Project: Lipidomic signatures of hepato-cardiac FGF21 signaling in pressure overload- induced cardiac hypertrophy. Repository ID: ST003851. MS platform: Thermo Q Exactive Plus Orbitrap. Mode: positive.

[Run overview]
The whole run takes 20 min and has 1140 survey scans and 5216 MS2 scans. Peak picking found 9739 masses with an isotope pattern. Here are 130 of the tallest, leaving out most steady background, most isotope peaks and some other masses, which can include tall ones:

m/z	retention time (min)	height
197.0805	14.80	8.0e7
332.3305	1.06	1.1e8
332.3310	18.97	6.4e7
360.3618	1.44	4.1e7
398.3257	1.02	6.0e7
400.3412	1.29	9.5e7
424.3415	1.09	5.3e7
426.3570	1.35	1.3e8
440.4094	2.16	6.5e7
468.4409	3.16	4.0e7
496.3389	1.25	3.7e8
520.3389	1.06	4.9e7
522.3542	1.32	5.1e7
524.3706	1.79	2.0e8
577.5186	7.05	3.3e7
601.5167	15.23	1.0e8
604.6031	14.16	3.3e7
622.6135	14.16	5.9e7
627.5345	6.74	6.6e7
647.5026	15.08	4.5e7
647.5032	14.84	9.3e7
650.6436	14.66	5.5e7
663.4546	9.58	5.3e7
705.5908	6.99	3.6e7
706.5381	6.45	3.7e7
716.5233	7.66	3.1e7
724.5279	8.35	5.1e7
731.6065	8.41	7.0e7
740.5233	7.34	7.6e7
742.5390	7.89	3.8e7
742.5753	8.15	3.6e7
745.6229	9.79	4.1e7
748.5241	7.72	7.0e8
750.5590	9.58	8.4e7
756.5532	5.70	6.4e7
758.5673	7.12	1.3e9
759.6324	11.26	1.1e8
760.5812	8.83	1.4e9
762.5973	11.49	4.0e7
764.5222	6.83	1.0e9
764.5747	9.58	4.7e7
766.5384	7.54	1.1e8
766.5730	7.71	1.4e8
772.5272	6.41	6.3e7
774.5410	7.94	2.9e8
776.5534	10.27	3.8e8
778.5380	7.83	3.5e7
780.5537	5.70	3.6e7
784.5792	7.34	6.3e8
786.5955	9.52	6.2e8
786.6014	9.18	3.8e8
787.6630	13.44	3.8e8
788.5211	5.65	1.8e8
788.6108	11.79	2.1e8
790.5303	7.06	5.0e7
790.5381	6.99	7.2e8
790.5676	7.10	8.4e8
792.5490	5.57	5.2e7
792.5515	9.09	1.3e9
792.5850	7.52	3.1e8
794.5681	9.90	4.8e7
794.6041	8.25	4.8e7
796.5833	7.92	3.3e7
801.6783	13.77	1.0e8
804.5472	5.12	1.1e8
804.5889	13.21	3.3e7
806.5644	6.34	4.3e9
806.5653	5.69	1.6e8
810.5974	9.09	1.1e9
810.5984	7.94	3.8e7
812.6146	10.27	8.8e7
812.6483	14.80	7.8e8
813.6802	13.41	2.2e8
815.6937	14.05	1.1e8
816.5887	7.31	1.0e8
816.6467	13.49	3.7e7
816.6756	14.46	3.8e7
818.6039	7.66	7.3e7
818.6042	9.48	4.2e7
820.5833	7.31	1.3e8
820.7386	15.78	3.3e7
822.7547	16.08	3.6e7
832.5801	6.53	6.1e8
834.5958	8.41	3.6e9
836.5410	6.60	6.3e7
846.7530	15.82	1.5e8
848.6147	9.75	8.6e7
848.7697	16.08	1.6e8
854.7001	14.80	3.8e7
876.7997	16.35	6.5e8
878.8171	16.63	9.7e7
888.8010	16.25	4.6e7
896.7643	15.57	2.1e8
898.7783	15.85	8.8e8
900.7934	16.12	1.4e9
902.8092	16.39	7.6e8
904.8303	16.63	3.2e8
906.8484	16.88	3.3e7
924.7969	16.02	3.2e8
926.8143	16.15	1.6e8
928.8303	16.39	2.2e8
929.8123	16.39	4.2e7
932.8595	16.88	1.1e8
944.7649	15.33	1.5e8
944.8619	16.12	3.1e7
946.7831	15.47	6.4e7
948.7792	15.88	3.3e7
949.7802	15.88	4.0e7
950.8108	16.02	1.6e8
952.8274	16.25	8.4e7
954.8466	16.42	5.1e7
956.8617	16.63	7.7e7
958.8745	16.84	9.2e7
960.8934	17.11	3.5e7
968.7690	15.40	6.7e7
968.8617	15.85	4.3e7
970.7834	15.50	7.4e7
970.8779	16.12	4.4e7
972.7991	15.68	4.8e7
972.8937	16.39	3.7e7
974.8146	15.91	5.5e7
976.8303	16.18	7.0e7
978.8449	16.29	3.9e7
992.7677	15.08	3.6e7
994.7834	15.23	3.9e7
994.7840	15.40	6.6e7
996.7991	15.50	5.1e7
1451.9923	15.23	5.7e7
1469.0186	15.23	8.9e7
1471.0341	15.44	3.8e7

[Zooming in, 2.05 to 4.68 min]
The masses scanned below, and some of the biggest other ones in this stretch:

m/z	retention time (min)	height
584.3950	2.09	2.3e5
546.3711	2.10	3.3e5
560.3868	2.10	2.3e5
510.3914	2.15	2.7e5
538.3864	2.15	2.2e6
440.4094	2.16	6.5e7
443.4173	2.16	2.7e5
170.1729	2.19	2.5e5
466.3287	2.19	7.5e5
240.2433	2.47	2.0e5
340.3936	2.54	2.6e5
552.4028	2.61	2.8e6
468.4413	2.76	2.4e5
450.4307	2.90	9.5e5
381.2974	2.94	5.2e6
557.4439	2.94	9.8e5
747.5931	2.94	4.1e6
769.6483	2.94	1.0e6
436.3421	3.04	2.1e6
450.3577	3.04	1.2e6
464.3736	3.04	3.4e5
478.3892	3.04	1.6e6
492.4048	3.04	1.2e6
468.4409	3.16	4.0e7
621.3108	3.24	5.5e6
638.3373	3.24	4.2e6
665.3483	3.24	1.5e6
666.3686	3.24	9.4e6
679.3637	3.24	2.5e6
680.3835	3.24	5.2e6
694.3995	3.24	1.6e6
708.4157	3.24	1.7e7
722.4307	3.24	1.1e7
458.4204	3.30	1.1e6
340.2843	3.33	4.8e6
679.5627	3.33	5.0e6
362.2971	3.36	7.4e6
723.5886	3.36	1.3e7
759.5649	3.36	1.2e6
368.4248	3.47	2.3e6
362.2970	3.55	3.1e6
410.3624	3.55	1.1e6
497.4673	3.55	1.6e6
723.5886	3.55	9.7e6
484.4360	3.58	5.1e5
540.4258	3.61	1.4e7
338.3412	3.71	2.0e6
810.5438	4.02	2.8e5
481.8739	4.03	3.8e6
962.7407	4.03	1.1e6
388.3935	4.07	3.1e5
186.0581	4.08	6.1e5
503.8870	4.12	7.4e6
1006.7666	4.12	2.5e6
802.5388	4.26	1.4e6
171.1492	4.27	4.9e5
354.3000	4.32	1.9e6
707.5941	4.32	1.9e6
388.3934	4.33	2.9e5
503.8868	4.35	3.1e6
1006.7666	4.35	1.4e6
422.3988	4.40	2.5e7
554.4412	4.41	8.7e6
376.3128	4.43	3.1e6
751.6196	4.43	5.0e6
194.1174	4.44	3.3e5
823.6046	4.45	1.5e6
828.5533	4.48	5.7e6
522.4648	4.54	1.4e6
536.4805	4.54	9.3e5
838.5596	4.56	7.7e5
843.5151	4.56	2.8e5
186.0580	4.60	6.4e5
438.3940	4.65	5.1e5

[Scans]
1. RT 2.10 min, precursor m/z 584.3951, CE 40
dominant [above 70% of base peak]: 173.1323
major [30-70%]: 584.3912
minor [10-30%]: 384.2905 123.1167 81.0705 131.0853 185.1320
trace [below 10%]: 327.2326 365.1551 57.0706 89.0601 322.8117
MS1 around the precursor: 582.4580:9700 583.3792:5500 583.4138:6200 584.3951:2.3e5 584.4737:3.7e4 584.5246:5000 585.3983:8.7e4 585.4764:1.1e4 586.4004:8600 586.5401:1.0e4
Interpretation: Fragments with one fitting formula: 131.0853 C10H11+, 123.1167 C9H15+, 89.0601 C4H9O2+, 81.0705 C6H9+, 57.0706 C4H9+. Candidate ion formulas, none certain: C35H54NO6+ 0.47; C28H59NO9P+ 0.17.

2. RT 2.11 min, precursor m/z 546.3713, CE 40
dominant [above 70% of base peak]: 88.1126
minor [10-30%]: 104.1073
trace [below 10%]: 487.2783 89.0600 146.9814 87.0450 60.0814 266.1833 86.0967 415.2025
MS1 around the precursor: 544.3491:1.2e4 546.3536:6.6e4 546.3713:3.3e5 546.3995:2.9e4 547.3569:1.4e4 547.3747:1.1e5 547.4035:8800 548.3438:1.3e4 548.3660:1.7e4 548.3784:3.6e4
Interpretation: Fragments with one fitting formula: 104.1073 C5H14NO+, 88.1126 C5H14N+. Possible markers: 104.1073 (choline). Candidate ion formulas, none certain: C31H52N3O3S+ 0.18.

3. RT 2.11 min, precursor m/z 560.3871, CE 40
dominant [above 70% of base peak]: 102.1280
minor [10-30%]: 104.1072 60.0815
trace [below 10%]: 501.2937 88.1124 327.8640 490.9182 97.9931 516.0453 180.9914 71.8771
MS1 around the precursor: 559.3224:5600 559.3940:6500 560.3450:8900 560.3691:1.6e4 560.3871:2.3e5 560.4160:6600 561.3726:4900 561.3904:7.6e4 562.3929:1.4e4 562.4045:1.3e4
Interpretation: Fragments with one fitting formula: 104.1072 C5H14NO+, 102.1280 C6H16N+, 60.0815 C3H10N+. Possible markers: 104.1072 (choline).

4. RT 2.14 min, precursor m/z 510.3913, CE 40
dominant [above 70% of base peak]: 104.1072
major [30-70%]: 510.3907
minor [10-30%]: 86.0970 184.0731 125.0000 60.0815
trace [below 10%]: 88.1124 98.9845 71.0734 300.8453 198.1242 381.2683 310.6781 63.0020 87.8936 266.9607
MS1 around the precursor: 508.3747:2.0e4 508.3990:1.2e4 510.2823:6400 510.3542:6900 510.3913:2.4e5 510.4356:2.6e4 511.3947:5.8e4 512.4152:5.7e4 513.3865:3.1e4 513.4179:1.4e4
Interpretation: LPC O-18:0, C26H56NO6P, [M+H]+ (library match). Compound class: ether lysophosphatidylcholine.
Peaks: 510.3907 = C26H57NO6P+ (precursor); 184.0731 = C5H15NO4P+; 125.0000 = C2H6O4P+; 104.1072 = C5H14NO+; 86.0970 = C5H12N+; 60.0815 = C3H10N+

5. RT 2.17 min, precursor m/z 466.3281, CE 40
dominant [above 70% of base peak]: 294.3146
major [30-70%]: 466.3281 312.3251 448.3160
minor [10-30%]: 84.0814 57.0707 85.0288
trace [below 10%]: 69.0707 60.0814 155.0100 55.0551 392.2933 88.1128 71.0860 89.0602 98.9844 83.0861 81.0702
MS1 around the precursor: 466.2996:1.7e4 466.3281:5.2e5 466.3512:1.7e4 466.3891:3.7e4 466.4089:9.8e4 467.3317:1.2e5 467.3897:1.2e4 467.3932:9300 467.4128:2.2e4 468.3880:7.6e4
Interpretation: Composition C23H49NO6P+; not identified further.

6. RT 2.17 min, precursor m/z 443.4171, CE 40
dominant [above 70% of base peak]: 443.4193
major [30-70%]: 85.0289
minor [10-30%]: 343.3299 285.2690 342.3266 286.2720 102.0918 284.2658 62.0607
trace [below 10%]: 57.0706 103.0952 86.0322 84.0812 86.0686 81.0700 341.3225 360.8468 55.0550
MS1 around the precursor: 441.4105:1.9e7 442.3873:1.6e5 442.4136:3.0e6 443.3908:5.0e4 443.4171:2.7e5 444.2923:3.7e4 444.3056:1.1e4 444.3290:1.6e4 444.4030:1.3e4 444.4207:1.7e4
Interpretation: Fragments with one fitting formula: 85.0289 C4H5O2+, 84.0812 C5H10N+, 81.0700 C6H9+, 62.0607 C2H8NO+, 57.0706 C4H9+, 55.0550 C4H7+. Possible markers: 84.0812 (lysine or pipecolate immonium).

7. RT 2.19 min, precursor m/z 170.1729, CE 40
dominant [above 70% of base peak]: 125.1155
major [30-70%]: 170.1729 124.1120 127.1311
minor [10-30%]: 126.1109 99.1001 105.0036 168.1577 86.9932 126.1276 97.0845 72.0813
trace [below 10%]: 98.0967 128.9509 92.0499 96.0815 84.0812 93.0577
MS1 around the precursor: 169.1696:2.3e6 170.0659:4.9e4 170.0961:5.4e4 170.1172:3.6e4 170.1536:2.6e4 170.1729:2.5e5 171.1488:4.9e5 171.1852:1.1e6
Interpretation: Composition C10H21N2+; not identified further. What was isolated is the M+1 isotope of that ion.

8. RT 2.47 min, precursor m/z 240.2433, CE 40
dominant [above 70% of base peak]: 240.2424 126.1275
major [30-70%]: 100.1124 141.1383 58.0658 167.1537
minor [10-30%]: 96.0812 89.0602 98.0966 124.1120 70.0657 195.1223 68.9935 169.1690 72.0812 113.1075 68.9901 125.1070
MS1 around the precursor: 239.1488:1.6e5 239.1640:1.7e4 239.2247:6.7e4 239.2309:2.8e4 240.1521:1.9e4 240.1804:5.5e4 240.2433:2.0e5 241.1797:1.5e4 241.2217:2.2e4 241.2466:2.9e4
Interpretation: Fragments with one fitting formula: 141.1383 C8H17N2+, 126.1275 C8H16N+, 125.1070 C7H13N2+, 124.1120 C8H14N+, 113.1075 C6H13N2+, 100.1124 C6H14N+, 98.0966 C6H12N+, 96.0812 C6H10N+, 72.0812 C4H10N+, 70.0657 C4H8N+, 58.0658 C3H8N+. Possible markers: 70.0657 (proline immonium). Candidate ion formulas, none certain: C14H30N3+ 0.34.

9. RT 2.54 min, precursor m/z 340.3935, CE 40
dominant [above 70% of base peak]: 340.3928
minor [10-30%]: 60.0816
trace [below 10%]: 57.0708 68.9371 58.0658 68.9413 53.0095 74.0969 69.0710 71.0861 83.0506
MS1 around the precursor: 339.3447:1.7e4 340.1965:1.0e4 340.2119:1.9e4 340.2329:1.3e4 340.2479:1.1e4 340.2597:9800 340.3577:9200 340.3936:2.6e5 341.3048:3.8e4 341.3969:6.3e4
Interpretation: Composition C23H50N+; not identified further. (p = 1.00). Likely class: Organonitrogen compounds.
Peaks: 340.3928 = C23H50N+ (precursor); 74.0969 = C4H12N+; 71.0861 = C5H11+; 69.0710 = C5H9+; 60.0816 = C3H10N+; 58.0658 = C3H8N+; 57.0708 = C4H9+

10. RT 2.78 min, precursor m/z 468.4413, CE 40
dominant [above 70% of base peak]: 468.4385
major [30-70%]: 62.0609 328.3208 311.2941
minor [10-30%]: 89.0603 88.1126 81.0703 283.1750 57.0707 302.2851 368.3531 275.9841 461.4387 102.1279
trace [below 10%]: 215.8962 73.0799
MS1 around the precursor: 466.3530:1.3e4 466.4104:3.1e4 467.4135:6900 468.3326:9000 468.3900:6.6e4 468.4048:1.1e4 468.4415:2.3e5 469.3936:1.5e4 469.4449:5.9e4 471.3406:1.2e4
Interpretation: Candidate ion formulas, none certain: C29H58NO3+ 0.87. The first would be C29H57NO3 as [M+H]+. Under C29H58NO3+: fragments: 368.3531 C23H46NO2+, 328.3208 C20H42NO2+, 311.2941 C20H39O2+, 102.1279 C6H16N+, 88.1126 C5H14N+, 81.0703 C6H9+, 62.0609 C2H8NO+, 57.0707 C4H9+.

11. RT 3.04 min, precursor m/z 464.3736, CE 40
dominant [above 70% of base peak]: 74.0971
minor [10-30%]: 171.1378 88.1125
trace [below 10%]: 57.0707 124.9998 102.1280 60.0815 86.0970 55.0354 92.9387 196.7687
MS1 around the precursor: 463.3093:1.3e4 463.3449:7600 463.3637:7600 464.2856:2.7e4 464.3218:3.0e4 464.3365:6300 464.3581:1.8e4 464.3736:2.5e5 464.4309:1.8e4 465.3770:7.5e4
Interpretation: Ion formula probably C28H50NO4+. (p = 0.78).
Peaks: 171.1378 = C10H19O2+; 102.1280 = C6H16N+; 88.1125 = C5H14N+; 86.0970 = C5H12N+; 74.0971 = C4H12N+; 60.0815 = C3H10N+; 57.0707 = C4H9+

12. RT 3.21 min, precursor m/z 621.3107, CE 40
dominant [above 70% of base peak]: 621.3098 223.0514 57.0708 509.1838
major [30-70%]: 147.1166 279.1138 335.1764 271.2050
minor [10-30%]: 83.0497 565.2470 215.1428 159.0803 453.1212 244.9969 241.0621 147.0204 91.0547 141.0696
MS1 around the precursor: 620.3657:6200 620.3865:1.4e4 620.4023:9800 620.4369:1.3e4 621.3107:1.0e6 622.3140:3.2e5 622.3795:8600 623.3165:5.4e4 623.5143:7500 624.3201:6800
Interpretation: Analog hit: Bis (2,4-di-tert-butylphenyl) pentaerythritol diphosphite | CC(C)(C)c1ccc(OP2OCC3(CO2)COP(Oc2ccc(C(C)(C)C)cc2C(C)(C)C)OC3)c(C(C)(C)C)c1 | [M+H]+ | delta +15.9949 | +O. That gives C33H50O7P2 ([M+H]+). Most simply an extra oxygen (hydroxylated or oxidized form), position undetermined. The formula is firmer than the structure.
Peaks: 621.3098 = C33H51O7P2+ (precursor); 509.1838 = C25H35O7P2+; 271.2050 = C19H27O+; 241.0621 = C11H14O4P+; 215.1428 = C15H19O+; 159.0803 = C11H11O+; 147.1166 = C11H15+; 147.0204 = C5H8O3P+; 141.0696 = C11H9+; 91.0547 = C7H7+; 83.0497 = C5H7O+; 57.0708 = C4H9+

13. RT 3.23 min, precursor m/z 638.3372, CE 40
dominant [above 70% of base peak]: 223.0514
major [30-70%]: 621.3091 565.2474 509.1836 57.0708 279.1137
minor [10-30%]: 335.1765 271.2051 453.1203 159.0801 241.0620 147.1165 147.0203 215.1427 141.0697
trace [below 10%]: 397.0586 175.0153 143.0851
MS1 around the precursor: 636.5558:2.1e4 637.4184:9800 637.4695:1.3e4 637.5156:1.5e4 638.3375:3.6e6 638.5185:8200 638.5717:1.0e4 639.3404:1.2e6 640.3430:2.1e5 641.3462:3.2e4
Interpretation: Elutes with scan 12, and the two masses fit one molecule, C33H50O7P2, as [M+H]+ there and [M+NH4]+ here. [M+NH4]+ of C33H50O7P2; best candidate, uncertain: CC(C)(C)c1ccc(OP2OCC3(CO2)COP(=O)(Oc2ccc(C(C)(C)C)cc2C(C)(C)C)OC3)c(C(C)(C)C)c1. (p = 0.54).
Candidates for C33H50O7P2 [M+NH4]+, with the chance of each: CC(C)(C)c1ccc(OP2OCC3(CO2)COP(=O)(Oc2ccc(C(C)(C)C)cc2C(C)(C)C)OC3)c(C(C)(C)C)c1: 0.54; something else: 0.46
Peaks: 621.3091 = C33H51O7P2+ (NH3 lost); 565.2474 = C29H43O7P2+ (C4H11N lost); 271.2051 = C19H27O+; 241.0620 = C11H14O4P+; 215.1427 = C15H19O+; 175.0153 = C6H8O4P+; 159.0801 = C11H11O+; 147.1165 = C11H15+; 147.0203 = C5H8O3P+; 143.0851 = C11H11+; 141.0697 = C11H9+; 57.0708 = C4H9+

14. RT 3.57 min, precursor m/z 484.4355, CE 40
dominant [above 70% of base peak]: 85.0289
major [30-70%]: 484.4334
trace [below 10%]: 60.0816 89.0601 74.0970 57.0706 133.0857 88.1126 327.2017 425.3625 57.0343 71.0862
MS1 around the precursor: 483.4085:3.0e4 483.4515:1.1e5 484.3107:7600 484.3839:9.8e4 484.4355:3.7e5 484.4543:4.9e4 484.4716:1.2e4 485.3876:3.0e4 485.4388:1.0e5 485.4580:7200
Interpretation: Fragments are those of a acylcarnitine. Mass fits CAR 22:0, C29H57NO4, as [M+H]+.
Peaks: 484.4334 = C29H58NO4+ (precursor); 85.0289 = C4H5O2+; 74.0970 = C4H12N+; 60.0816 = C3H10N+; 57.0706 = C4H9+

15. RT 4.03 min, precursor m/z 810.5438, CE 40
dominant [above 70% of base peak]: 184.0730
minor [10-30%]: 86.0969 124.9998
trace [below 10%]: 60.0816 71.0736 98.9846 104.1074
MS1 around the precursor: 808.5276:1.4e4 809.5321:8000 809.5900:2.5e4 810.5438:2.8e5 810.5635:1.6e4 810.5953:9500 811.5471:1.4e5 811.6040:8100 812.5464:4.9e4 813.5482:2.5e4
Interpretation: Ion formula probably C48H77NO7P+. Another ion of the same compound would help confirm this. (p = 0.57).
Peaks: 184.0730 = C5H15NO4P+; 124.9998 = C2H6O4P+; 86.0969 = C5H12N+; 60.0816 = C3H10N+

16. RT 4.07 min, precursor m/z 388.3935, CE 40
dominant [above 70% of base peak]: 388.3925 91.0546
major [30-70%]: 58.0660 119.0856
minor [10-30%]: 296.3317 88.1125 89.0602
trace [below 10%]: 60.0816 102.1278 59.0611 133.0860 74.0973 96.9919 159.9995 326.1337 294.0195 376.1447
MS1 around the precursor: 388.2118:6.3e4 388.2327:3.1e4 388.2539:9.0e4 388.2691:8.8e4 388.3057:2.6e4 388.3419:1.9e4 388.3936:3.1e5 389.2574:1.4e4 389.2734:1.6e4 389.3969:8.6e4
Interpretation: Likely N-Benzyldimethylstearyl ammonium, CCCCCCCCCCCCCCCCCC[N+](C)(C)Cc1ccccc1 or a close isomer (C27H50N, [M]+). (p = 0.80) Likely class: Benzene and substituted derivatives. The spectrum may be mixed.
Peaks: 388.3925 = C27H50N+ (precursor); 296.3317 = C20H42N+ (C7H8 lost); 119.0856 = C9H11+; 102.1278 = C6H16N+; 91.0546 = C7H7+; 88.1125 = C5H14N+; 74.0973 = C4H12N+; 60.0816 = C3H10N+; 58.0660 = C3H8N+

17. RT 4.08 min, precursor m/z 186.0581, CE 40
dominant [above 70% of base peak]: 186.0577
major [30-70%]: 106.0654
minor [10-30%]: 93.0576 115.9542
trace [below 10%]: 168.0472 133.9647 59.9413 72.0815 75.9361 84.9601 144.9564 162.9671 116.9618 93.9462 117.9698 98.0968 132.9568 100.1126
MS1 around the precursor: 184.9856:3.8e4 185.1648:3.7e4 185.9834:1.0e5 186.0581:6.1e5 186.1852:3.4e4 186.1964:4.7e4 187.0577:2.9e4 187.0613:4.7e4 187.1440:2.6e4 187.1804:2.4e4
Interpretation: Ion formula probably C8H12NO2S+. The call may need more than this one scan. (p = 0.68).
Peaks: 186.0577 = C8H12NO2S+ (precursor); 106.0654 = C7H8N+ (CH4O2S lost); 98.0968 = C6H12N+ (C2O2S lost); 93.0576 = C6H7N+•; 72.0815 = C4H10N+

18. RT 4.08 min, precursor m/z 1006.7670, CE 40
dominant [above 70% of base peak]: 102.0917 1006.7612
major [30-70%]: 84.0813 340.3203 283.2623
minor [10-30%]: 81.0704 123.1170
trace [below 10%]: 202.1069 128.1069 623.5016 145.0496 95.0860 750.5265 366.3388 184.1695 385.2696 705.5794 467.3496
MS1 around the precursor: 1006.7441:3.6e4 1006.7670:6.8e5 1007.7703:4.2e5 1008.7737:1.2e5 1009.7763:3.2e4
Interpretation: Fragments with one fitting formula: 123.1170 C9H15+, 84.0813 C5H10N+, 81.0704 C6H9+. Possible markers: 84.0813 (lysine or pipecolate immonium).

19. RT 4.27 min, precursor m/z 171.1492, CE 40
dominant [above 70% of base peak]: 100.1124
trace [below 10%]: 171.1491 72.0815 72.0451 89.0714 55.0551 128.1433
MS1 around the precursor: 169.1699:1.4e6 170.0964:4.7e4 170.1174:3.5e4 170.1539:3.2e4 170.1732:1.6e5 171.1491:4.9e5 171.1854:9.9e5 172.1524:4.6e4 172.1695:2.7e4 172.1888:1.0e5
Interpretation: Likely formula C9H18N2O ([M+H]+, ion C9H19N2O+). (p = 0.87) The spectrum may be mixed.
Candidates for C9H18N2O [M+H]+, with the chance of each: 2-amino-N-cyclohexylpropanamide, CC(N)C(=O)NC1CCCCC1: 0.21; something else: 0.79
Peaks: 171.1491 = C9H19N2O+ (precursor); 128.1433 = C8H18N+ (HNCO lost); 100.1124 = C6H14N+ (C3H5NO lost); 89.0714 = C3H9N2O+ (C6H10 lost); 72.0815 = C4H10N+ (C5H9NO lost); 72.0451 = C3H6NO+ (C6H13N lost); 55.0551 = C4H7+

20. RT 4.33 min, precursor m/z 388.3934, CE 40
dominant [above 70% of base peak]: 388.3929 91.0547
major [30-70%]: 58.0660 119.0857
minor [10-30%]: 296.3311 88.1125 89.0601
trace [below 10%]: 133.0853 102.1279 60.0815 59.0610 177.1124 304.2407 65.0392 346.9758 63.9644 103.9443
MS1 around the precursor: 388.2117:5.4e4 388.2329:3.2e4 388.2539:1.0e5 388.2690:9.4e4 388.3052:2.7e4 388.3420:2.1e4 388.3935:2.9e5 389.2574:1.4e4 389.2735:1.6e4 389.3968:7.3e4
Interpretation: Likely N-Benzyldimethylstearyl ammonium, CCCCCCCCCCCCCCCCCC[N+](C)(C)Cc1ccccc1 or a close isomer (C27H50N, [M]+). (p = 0.80) Likely class: Benzene and substituted derivatives. The spectrum may be mixed.
Peaks: 388.3929 = C27H50N+ (precursor); 296.3311 = C20H42N+ (C7H8 lost); 119.0857 = C9H11+; 102.1279 = C6H16N+; 91.0547 = C7H7+; 88.1125 = C5H14N+; 60.0815 = C3H10N+; 58.0660 = C3H8N+

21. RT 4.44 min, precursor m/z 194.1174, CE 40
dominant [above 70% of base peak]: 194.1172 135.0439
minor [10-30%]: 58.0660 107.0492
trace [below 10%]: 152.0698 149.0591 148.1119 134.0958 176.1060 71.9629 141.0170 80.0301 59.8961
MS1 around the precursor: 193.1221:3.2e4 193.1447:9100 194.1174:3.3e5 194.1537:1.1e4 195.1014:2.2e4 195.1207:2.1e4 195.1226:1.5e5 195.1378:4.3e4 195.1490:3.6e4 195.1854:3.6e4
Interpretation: Mass differences fit C3H9N to 135.0439. Fragments with one fitting formula: 148.1119 C10H14N+, 58.0660 C3H8N+. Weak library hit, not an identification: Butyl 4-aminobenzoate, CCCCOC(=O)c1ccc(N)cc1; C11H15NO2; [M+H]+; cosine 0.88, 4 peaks.

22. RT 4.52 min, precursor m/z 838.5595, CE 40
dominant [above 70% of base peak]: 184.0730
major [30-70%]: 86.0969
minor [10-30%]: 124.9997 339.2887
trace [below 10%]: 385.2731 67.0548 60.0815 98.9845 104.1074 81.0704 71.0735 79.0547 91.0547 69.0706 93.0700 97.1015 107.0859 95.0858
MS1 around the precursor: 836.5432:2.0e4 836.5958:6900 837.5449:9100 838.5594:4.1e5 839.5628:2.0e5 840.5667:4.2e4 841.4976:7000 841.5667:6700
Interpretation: Composition C46H81NO10P+; not identified further. (p = 0.95). Likely class: Glycerophospholipids. Another ion of the same compound would help confirm this.
Peaks: 339.2887 = C21H39O3+; 184.0730 = C5H15NO4P+; 124.9997 = C2H6O4P+; 98.9845 = H4O4P+; 67.0548 = C5H7+

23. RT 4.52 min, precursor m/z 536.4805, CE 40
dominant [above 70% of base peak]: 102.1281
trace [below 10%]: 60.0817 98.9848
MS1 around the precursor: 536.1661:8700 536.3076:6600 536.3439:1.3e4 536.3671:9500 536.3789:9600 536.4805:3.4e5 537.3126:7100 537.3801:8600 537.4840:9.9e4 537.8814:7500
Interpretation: Level 4: C30H67NO4P+.
Peaks: 102.1281 = C6H16N+; 98.9848 = H4O4P+; 60.0817 = C3H10N+

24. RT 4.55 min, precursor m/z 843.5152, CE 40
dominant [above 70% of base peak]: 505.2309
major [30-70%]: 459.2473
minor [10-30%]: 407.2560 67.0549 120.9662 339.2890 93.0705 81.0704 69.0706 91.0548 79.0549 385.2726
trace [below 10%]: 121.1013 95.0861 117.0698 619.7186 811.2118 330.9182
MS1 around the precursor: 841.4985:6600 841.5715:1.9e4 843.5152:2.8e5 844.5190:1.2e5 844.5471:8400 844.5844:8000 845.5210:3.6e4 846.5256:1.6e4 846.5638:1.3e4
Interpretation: Composition C46H77NaO10P+; not identified further. (p = 0.98). Likely class: Glycerophospholipids.
Peaks: 121.1013 = C9H13+; 117.0698 = C9H9+; 95.0861 = C7H11+; 93.0705 = C7H9+; 91.0548 = C7H7+; 81.0704 = C6H9+; 79.0549 = C6H7+; 69.0706 = C5H9+; 67.0549 = C5H7+

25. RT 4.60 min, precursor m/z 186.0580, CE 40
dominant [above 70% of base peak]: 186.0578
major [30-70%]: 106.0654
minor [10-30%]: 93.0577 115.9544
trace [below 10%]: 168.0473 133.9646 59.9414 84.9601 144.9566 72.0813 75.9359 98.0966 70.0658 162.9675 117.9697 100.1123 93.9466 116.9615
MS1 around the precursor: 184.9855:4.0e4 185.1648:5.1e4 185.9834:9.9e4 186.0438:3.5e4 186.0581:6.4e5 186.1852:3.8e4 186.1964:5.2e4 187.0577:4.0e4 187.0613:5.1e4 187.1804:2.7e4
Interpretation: Ion formula probably C8H12NO2S+. The call may need more than this one scan. (p = 0.68).
Peaks: 186.0578 = C8H12NO2S+ (precursor); 168.0473 = C8H10NOS+ (H2O lost); 106.0654 = C7H8N+ (CH4O2S lost); 98.0966 = C6H12N+ (C2O2S lost); 93.0577 = C6H7N+•; 72.0813 = C4H10N+; 70.0658 = C4H8N+

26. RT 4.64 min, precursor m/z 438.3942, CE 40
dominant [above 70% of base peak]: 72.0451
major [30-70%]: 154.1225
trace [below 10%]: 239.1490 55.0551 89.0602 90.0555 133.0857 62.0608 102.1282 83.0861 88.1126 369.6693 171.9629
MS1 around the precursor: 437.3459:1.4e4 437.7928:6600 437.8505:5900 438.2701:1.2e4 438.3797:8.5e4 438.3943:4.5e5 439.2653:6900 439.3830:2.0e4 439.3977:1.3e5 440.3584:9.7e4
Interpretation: Ion formula probably C27H52NO3+. (p = 0.60).
Peaks: 154.1225 = C9H16NO+; 90.0555 = C3H8NO2+; 72.0451 = C3H6NO+; 55.0551 = C4H7+

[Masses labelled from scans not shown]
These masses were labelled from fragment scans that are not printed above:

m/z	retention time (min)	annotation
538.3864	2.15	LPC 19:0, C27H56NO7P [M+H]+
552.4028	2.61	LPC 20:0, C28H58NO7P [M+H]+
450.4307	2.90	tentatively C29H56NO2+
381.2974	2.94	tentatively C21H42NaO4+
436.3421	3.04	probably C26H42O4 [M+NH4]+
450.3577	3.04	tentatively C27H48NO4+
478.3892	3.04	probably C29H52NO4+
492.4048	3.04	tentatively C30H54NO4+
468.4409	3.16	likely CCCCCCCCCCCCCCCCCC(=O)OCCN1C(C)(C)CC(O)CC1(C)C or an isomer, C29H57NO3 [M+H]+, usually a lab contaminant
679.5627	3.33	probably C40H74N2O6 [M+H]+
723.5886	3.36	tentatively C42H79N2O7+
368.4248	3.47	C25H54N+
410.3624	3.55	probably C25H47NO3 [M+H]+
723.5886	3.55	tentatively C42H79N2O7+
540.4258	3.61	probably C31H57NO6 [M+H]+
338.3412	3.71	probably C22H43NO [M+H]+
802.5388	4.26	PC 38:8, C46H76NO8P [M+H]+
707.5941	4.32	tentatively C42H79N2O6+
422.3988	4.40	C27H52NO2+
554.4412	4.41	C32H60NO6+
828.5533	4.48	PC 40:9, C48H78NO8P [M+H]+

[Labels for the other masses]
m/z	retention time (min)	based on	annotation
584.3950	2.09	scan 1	not assigned
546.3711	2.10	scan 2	not assigned
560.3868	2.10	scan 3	not assigned
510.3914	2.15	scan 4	putatively LPC O-18:0, C26H56NO6P [M+H]+
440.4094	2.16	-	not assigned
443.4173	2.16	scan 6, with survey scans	probably an isotope peak of 440.4094
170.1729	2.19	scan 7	perhaps an isotope peak of C10H21N2+
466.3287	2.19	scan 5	probably C23H49NO6P+
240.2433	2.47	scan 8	not assigned
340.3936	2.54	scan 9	C23H50N+
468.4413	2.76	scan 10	not assigned
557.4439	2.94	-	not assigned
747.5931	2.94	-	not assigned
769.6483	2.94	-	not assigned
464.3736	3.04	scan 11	tentatively C28H50NO4+
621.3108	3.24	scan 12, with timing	probably [M+H]+ of the molecule that gives 638.3373 (C33H50O7P2), usually a lab contaminant
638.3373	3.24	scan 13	tentatively CC(C)(C)c1ccc(OP2OCC3(CO2)COP(=O)(Oc2ccc(C(C)(C)C)cc2C(C)(C)C)OC3)c(C(C)(C)C)c1, C33H50O7P2 [M+NH4]+, usually a lab contaminant
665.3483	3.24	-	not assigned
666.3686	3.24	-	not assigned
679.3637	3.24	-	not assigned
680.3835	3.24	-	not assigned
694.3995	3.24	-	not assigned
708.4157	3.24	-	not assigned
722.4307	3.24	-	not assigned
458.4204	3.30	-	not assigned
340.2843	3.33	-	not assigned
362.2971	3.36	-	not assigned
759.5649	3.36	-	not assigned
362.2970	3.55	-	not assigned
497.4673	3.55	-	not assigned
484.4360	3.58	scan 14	CAR 22:0, C29H57NO4 [M+H]+
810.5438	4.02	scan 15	tentatively C48H77NO7P+
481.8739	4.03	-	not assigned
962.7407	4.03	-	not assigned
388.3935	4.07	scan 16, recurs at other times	likely N-Benzyldimethylstearyl ammonium or an isomer, C27H50N [M]+ (the spectrum may be mixed), usually a lab contaminant (perhaps background, or a peak's tail)
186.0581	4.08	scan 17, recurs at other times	tentatively C8H12NO2S+ (perhaps background, or a peak's tail)
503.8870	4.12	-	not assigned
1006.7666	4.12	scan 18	not assigned
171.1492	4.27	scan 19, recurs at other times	probably C9H18N2O [M+H]+ (the spectrum may be mixed) (perhaps background, or a peak's tail)
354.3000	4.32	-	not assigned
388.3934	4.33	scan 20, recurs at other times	likely N-Benzyldimethylstearyl ammonium or an isomer, C27H50N [M]+ (the spectrum may be mixed), usually a lab contaminant (perhaps background, or a peak's tail)
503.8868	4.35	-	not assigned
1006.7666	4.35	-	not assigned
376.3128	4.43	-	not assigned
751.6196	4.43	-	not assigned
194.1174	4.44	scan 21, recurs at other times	not assigned (perhaps background, or a peak's tail)
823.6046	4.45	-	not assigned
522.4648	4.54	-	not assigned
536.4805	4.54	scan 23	C30H67NO4P+
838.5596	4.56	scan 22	probably C46H81NO10P+
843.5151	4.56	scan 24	C46H77NaO10P+
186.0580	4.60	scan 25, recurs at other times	tentatively C8H12NO2S+ (perhaps background, or a peak's tail)
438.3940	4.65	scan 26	tentatively C27H52NO3+

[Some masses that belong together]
- At 3.24 min, 2 masses probably come from one molecule, tentatively CC(C)(C)c1ccc(OP2OCC3(CO2)COP(=O)(Oc2ccc(C(C)(C)C)cc2C(C)(C)C)OC3)c(C(C)(C)C)c1 (C33H50O7P2), usually a lab contaminant: 638.3373 [M+NH4]+ and 621.3108 [M+H]+.